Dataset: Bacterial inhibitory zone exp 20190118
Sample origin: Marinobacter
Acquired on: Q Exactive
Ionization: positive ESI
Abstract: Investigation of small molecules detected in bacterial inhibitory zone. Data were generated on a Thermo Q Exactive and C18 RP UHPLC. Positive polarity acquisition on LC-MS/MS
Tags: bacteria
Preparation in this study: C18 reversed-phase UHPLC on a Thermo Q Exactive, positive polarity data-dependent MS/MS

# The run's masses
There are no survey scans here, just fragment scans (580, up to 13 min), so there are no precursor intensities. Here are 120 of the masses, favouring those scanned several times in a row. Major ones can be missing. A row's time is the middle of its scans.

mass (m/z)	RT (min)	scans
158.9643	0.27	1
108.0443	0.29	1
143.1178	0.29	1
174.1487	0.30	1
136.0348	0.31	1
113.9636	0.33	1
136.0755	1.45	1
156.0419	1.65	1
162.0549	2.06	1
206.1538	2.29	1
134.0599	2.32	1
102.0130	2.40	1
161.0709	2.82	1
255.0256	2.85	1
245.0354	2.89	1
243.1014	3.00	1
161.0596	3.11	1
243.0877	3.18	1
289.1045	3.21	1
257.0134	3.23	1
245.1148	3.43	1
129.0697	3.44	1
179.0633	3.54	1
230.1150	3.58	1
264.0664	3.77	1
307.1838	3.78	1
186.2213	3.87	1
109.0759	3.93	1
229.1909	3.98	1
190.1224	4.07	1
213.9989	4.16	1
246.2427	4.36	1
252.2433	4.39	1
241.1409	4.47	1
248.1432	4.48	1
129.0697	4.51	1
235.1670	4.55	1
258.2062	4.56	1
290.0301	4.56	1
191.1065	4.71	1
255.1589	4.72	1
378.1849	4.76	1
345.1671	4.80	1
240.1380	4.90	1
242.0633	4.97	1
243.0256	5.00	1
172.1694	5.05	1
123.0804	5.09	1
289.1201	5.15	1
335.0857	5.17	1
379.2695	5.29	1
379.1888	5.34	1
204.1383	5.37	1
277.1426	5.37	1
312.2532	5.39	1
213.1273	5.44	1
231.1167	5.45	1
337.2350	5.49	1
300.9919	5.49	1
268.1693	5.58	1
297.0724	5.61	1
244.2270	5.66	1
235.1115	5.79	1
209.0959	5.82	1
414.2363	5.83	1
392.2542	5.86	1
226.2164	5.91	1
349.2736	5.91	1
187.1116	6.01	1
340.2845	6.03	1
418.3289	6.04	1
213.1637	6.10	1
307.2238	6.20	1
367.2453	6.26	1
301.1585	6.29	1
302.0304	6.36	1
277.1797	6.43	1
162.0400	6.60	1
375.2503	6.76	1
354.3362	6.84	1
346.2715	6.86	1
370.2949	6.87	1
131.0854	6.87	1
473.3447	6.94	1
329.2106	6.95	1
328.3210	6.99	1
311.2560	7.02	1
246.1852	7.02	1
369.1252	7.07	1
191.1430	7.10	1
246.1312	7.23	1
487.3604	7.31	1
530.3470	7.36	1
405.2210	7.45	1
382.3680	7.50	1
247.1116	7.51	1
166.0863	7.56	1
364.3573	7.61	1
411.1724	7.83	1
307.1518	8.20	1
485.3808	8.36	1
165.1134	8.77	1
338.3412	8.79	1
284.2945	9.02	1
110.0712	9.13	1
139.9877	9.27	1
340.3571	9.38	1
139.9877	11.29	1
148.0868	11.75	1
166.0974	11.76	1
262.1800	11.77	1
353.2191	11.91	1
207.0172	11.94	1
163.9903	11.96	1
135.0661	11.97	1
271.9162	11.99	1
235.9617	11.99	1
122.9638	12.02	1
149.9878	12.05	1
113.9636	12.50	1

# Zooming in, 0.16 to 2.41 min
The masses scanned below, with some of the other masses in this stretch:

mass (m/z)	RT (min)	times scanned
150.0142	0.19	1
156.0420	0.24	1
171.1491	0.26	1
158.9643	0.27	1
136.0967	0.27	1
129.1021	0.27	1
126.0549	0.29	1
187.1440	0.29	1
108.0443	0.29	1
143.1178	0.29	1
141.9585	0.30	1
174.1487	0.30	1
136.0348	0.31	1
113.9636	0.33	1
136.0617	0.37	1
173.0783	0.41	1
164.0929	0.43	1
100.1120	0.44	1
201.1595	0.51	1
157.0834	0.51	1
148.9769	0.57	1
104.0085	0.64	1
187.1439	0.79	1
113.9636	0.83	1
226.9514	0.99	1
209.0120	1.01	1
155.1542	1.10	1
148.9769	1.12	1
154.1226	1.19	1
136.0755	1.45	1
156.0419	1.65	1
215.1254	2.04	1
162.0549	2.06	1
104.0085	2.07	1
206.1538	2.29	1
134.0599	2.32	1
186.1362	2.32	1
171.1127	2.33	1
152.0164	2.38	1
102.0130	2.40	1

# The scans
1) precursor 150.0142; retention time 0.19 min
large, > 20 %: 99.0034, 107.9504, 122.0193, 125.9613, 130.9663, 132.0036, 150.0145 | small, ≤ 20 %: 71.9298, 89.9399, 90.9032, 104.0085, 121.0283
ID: Likely inorganic or metal-containing ion. This scan alone may not settle the call. Confidence 0.78.

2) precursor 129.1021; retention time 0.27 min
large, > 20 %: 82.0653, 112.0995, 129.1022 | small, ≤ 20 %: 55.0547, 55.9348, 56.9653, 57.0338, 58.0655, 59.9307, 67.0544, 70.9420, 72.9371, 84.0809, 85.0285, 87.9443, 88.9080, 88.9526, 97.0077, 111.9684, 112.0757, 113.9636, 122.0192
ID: Ion C6H13N2O+, likely [M+H]+ of C6H12N2O; structure open. Confidence 0.75.
Peaks:
- 55.0547 C4H7+ (loss of C2H6N2O)
- 57.0338 C3H5O+ (loss of C3H8N2)
- 58.0655 C3H8N+ (loss of C3H5NO)
- 67.0544 C5H7+ (loss of CH6N2O)
- 82.0653 C5H8N+ (loss of CH5NO)
- 84.0809 C5H10N+ (loss of CH3NO)
- 112.0757 C6H10NO+ (loss of NH3)
- 129.1022 C6H13N2O+ (precursor)

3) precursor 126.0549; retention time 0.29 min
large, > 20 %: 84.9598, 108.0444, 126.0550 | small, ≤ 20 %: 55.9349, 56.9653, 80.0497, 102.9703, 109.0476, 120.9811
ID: Ion C6H8NO2+, likely [M+H]+ of C6H7NO2; structure open. Confidence 0.95. Likely class: Phenols.
Ranked candidates for C6H7NO2 [M+H]+:
- 4-aminobenzene-1,3-diol, Nc1ccc(O)cc1O (0.15)
- 4-Aminocatechol, Nc1ccc(O)c(O)c1 (0.12)
- 3-aminobenzene-1,2-diol, Nc1cccc(O)c1O (0.07)
- 2-aminobenzene-1,3-diol, Nc1c(O)cccc1O (0.05)
- aminohydroquinone, Nc1cc(O)ccc1O (0.04)
- not listed (0.57)
Peaks:
- 108.0444 C6H6NO+ (loss of H2O)
- 126.0550 C6H8NO2+ (precursor)

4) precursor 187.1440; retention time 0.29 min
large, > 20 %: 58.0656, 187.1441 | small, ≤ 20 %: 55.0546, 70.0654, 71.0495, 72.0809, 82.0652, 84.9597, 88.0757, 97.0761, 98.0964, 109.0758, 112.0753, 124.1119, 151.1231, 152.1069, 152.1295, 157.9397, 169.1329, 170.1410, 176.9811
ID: Ion formula C9H19N2O2+; adduct and structure open. Confidence 0.99.
Peaks:
- 58.0656 C3H8N+
- 70.0654 C4H8N+
- 88.0757 C4H10NO+ (loss of C5H9NO)
- 98.0964 C6H12N+ (loss of C3H7NO2)
- 112.0753 C6H10NO+ (loss of C3H9NO)
- 124.1119 C8H14N+ (loss of CH5NO2)
- 151.1231 C9H15N2+ (loss of 2 H2O)
- 152.1069 C9H14NO+ (loss of H2O + NH3)
- 169.1329 C9H17N2O+ (loss of H2O)
- 187.1441 C9H19N2O2+ (precursor)

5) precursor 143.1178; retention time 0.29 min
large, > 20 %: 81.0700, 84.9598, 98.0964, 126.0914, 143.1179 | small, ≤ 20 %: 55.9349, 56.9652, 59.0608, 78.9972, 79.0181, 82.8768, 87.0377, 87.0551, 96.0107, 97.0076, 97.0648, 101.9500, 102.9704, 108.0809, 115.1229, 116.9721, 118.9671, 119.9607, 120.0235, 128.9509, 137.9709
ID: Ion formula C7H15N2O+; adduct and structure open.

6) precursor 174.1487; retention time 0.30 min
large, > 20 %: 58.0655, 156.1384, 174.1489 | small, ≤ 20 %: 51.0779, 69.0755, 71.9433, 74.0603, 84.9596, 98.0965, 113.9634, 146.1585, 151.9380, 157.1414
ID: Ion C9H20NO2+, likely [M+H]+ of C9H19NO2; structure open. Confidence 0.83.
Peaks:
- 58.0655 C3H8N+
- 74.0603 C3H8NO+
- 98.0965 C6H12N+ (loss of C3H8O2)
- 156.1384 C9H18NO+ (loss of H2O)
- 174.1489 C9H20NO2+ (precursor)

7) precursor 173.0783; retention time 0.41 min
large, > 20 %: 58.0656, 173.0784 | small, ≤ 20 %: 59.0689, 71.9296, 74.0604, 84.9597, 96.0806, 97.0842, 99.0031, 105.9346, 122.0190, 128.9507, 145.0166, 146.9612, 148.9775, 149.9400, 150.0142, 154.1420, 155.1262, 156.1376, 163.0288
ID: Best ion formula, uncertain: C6H14NaO4+. This spectrum alone may not be enough to confirm it.

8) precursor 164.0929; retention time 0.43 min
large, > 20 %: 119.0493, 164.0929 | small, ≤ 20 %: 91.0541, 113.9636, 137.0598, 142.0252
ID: By mass alone: 91.0541 C7H7+. Often a marker: 91.0541 (benzyl or tropylium); isomers are possible. No confident formula. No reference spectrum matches.

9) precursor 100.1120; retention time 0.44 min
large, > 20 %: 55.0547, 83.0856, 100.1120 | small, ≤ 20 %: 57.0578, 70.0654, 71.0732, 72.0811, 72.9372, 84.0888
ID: Ion C6H14N+, likely [M+H]+ of C6H13N; structure open. Confidence 0.87. Likely class: Organonitrogen compounds.
Ranked candidates for C6H13N [M+H]+:
- Cyclohexylamine, NC1CCCCC1 (0.12)
- 2,2,3,3-tetramethylaziridine, CC1(C)NC1(C)C (0.04)
- not listed (0.84)
Peaks:
- 55.0547 C4H7+ (loss of C2H7N)
- 70.0654 C4H8N+ (loss of C2H6)
- 72.0811 C4H10N+ (loss of C2H4)
- 83.0856 C6H11+ (loss of NH3)
- 100.1120 C6H14N+ (precursor)

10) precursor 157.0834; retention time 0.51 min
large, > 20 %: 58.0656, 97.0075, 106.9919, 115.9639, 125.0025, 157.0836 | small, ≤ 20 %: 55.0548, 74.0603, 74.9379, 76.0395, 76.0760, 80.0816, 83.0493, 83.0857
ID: Best ion formula, uncertain: C6H14NaO3+. This spectrum alone may not be enough to confirm it. Much of the strong signal is not assigned to this ion.

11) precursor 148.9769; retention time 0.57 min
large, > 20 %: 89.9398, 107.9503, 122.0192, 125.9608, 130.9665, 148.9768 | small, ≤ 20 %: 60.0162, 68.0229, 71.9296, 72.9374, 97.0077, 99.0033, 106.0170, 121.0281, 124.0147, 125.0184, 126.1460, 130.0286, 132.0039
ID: Likely inorganic or metal-containing ion. Confidence 0.80.

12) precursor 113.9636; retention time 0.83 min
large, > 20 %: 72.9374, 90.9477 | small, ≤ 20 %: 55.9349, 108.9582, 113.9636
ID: Likely inorganic or metal-containing ion. Confidence 0.80.

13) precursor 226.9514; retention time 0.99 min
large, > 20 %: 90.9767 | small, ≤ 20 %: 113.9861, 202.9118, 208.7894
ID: Likely salt cluster ion. Confidence 0.65.

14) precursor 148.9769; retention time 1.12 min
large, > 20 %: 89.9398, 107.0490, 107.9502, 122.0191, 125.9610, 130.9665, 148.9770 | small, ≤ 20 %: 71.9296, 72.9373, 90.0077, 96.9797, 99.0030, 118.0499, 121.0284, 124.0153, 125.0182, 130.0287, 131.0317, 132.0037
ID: Likely inorganic or metal-containing ion. Confidence 0.80.

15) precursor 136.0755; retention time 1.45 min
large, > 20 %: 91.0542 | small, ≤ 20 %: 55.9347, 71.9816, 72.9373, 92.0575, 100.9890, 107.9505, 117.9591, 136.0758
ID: Ion formula C8H10NO+; adduct and structure open. Confidence 0.99.
Peaks:
- 91.0542 C7H7+ (loss of CH3NO)
- 136.0758 C8H10NO+ (precursor)

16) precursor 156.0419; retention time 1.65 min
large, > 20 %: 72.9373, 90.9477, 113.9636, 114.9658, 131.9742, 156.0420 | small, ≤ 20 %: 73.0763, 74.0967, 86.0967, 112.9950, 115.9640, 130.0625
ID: No confident formula. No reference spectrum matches.

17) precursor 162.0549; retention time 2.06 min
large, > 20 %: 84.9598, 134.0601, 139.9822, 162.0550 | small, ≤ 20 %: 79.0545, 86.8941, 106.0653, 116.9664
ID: Best ion formula, uncertain: C9H8NO2+.

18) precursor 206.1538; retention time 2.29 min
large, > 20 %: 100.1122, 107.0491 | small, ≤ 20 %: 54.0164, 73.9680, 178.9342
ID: Ion C13H20NO+, likely [M+H]+ of C13H19NO; structure open. Confidence 0.90.
Ranked candidates for C13H19NO [M+H]+:
- 2-(azepan-1-ylmethyl)phenol, Oc1ccccc1CN1CCCCCC1 (0.40)
- 2-[(cyclohexylamino)methyl]phenol, Oc1ccccc1CNC1CCCCC1 (0.08)
- 2-[(4-methylpiperidin-1-yl)methyl]phenol, CC1CCN(Cc2ccccc2O)CC1 (0.05)
- 4-[(4-methylpiperidin-1-yl)methyl]phenol, CC1CCN(Cc2ccc(O)cc2)CC1 (in silico) (0.04)
- not listed (0.43)
Peaks:
- 100.1122 C6H14N+
- 107.0491 C7H7O+ (loss of C6H13N)

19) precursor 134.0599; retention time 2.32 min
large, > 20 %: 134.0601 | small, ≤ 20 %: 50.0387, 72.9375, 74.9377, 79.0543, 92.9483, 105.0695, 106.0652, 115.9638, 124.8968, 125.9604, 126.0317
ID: Ion C8H8NO+, likely [M+H]+ of C8H7NO; structure open.

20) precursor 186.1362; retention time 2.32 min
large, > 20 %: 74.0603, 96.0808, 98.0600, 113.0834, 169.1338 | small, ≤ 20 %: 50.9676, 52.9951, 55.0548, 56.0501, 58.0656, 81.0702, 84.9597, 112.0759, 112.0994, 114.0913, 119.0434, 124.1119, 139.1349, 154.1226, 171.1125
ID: By mass alone: 171.1125 C8H15N2O2+, 169.1338 C9H17N2O+, 154.1226 C9H16NO+, 124.1119 C8H14N+, 114.0913 C6H12NO+, 112.0759 C6H10NO+. No confident formula. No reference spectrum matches.

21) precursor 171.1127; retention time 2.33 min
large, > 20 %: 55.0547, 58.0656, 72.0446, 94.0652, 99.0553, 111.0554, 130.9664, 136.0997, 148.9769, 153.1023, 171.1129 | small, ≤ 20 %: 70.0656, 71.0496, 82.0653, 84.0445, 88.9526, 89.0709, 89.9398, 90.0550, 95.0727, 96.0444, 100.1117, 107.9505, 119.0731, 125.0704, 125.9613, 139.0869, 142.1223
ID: Ion formula C8H15N2O2+; adduct and structure open. Confidence 0.96.
Peaks:
- 55.0547 C4H7+
- 58.0656 C3H8N+
- 70.0656 C4H8N+
- 71.0496 C4H7O+
- 72.0446 C3H6NO+ (loss of C5H9NO)
- 82.0653 C5H8N+ (loss of C3H7NO2)
- 84.0445 C4H6NO+ (loss of C4H9NO)
- 89.0709 C3H9N2O+ (loss of C5H6O)
- 90.0550 C3H8NO2+ (loss of C5H7N)
- 94.0652 C6H8N+ (loss of C2H7NO2)
- 96.0444 C5H6NO+ (loss of C3H9NO)
- 99.0553 C4H7N2O+ (loss of C4H8O)
- 100.1117 C6H14N+ (loss of C2HNO2)
- 111.0554 C5H7N2O+ (loss of C3H8O)
- 119.0731 C8H9N+•
- 125.0704 C6H9N2O+ (loss of C2H6O)
- 136.0997 C8H12N2+•
- 139.0869 C7H11N2O+ (loss of CH4O)
- 153.1023 C8H13N2O+ (loss of H2O)
- 171.1129 C8H15N2O2+ (precursor)

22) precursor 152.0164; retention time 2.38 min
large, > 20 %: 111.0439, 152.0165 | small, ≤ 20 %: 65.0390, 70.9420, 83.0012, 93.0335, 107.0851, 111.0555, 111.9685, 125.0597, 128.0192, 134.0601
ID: Best ion formula, uncertain: C7H6NOS+.

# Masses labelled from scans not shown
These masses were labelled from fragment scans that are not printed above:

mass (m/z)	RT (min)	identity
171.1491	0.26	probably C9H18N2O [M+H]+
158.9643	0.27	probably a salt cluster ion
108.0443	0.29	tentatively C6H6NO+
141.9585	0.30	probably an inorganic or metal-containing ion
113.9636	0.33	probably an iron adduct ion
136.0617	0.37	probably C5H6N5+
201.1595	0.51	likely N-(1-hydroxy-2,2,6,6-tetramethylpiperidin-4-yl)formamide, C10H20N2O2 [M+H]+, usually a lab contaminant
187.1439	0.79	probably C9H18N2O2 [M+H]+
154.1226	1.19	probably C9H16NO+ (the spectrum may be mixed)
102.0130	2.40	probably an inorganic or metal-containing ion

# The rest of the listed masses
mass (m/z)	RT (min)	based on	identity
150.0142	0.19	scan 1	probably an inorganic or metal-containing ion
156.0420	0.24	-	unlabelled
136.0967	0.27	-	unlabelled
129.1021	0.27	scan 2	probably C6H12N2O [M+H]+
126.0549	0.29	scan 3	probably C6H7NO2 [M+H]+
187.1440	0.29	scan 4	C9H19N2O2+
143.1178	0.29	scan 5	probably C7H15N2O+
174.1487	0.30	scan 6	probably C9H19NO2 [M+H]+
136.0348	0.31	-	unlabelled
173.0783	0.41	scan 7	tentatively C6H14NaO4+
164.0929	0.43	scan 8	unlabelled
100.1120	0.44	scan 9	probably C6H13N [M+H]+
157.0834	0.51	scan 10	tentatively C6H14NaO3+ (the spectrum may be mixed)
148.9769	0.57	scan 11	probably an inorganic or metal-containing ion
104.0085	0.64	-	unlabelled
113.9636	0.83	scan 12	probably an inorganic or metal-containing ion
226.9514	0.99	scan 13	probably a salt cluster ion
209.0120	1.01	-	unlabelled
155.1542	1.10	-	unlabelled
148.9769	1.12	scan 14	probably an inorganic or metal-containing ion
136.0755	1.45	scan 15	C8H10NO+
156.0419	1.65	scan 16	unlabelled
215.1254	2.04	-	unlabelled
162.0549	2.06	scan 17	tentatively C9H8NO2+
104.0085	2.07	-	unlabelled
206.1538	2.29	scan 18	probably C13H19NO [M+H]+
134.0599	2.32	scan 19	probably C8H7NO [M+H]+
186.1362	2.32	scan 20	unlabelled
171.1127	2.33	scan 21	C8H15N2O2+
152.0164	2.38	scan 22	tentatively C7H6NOS+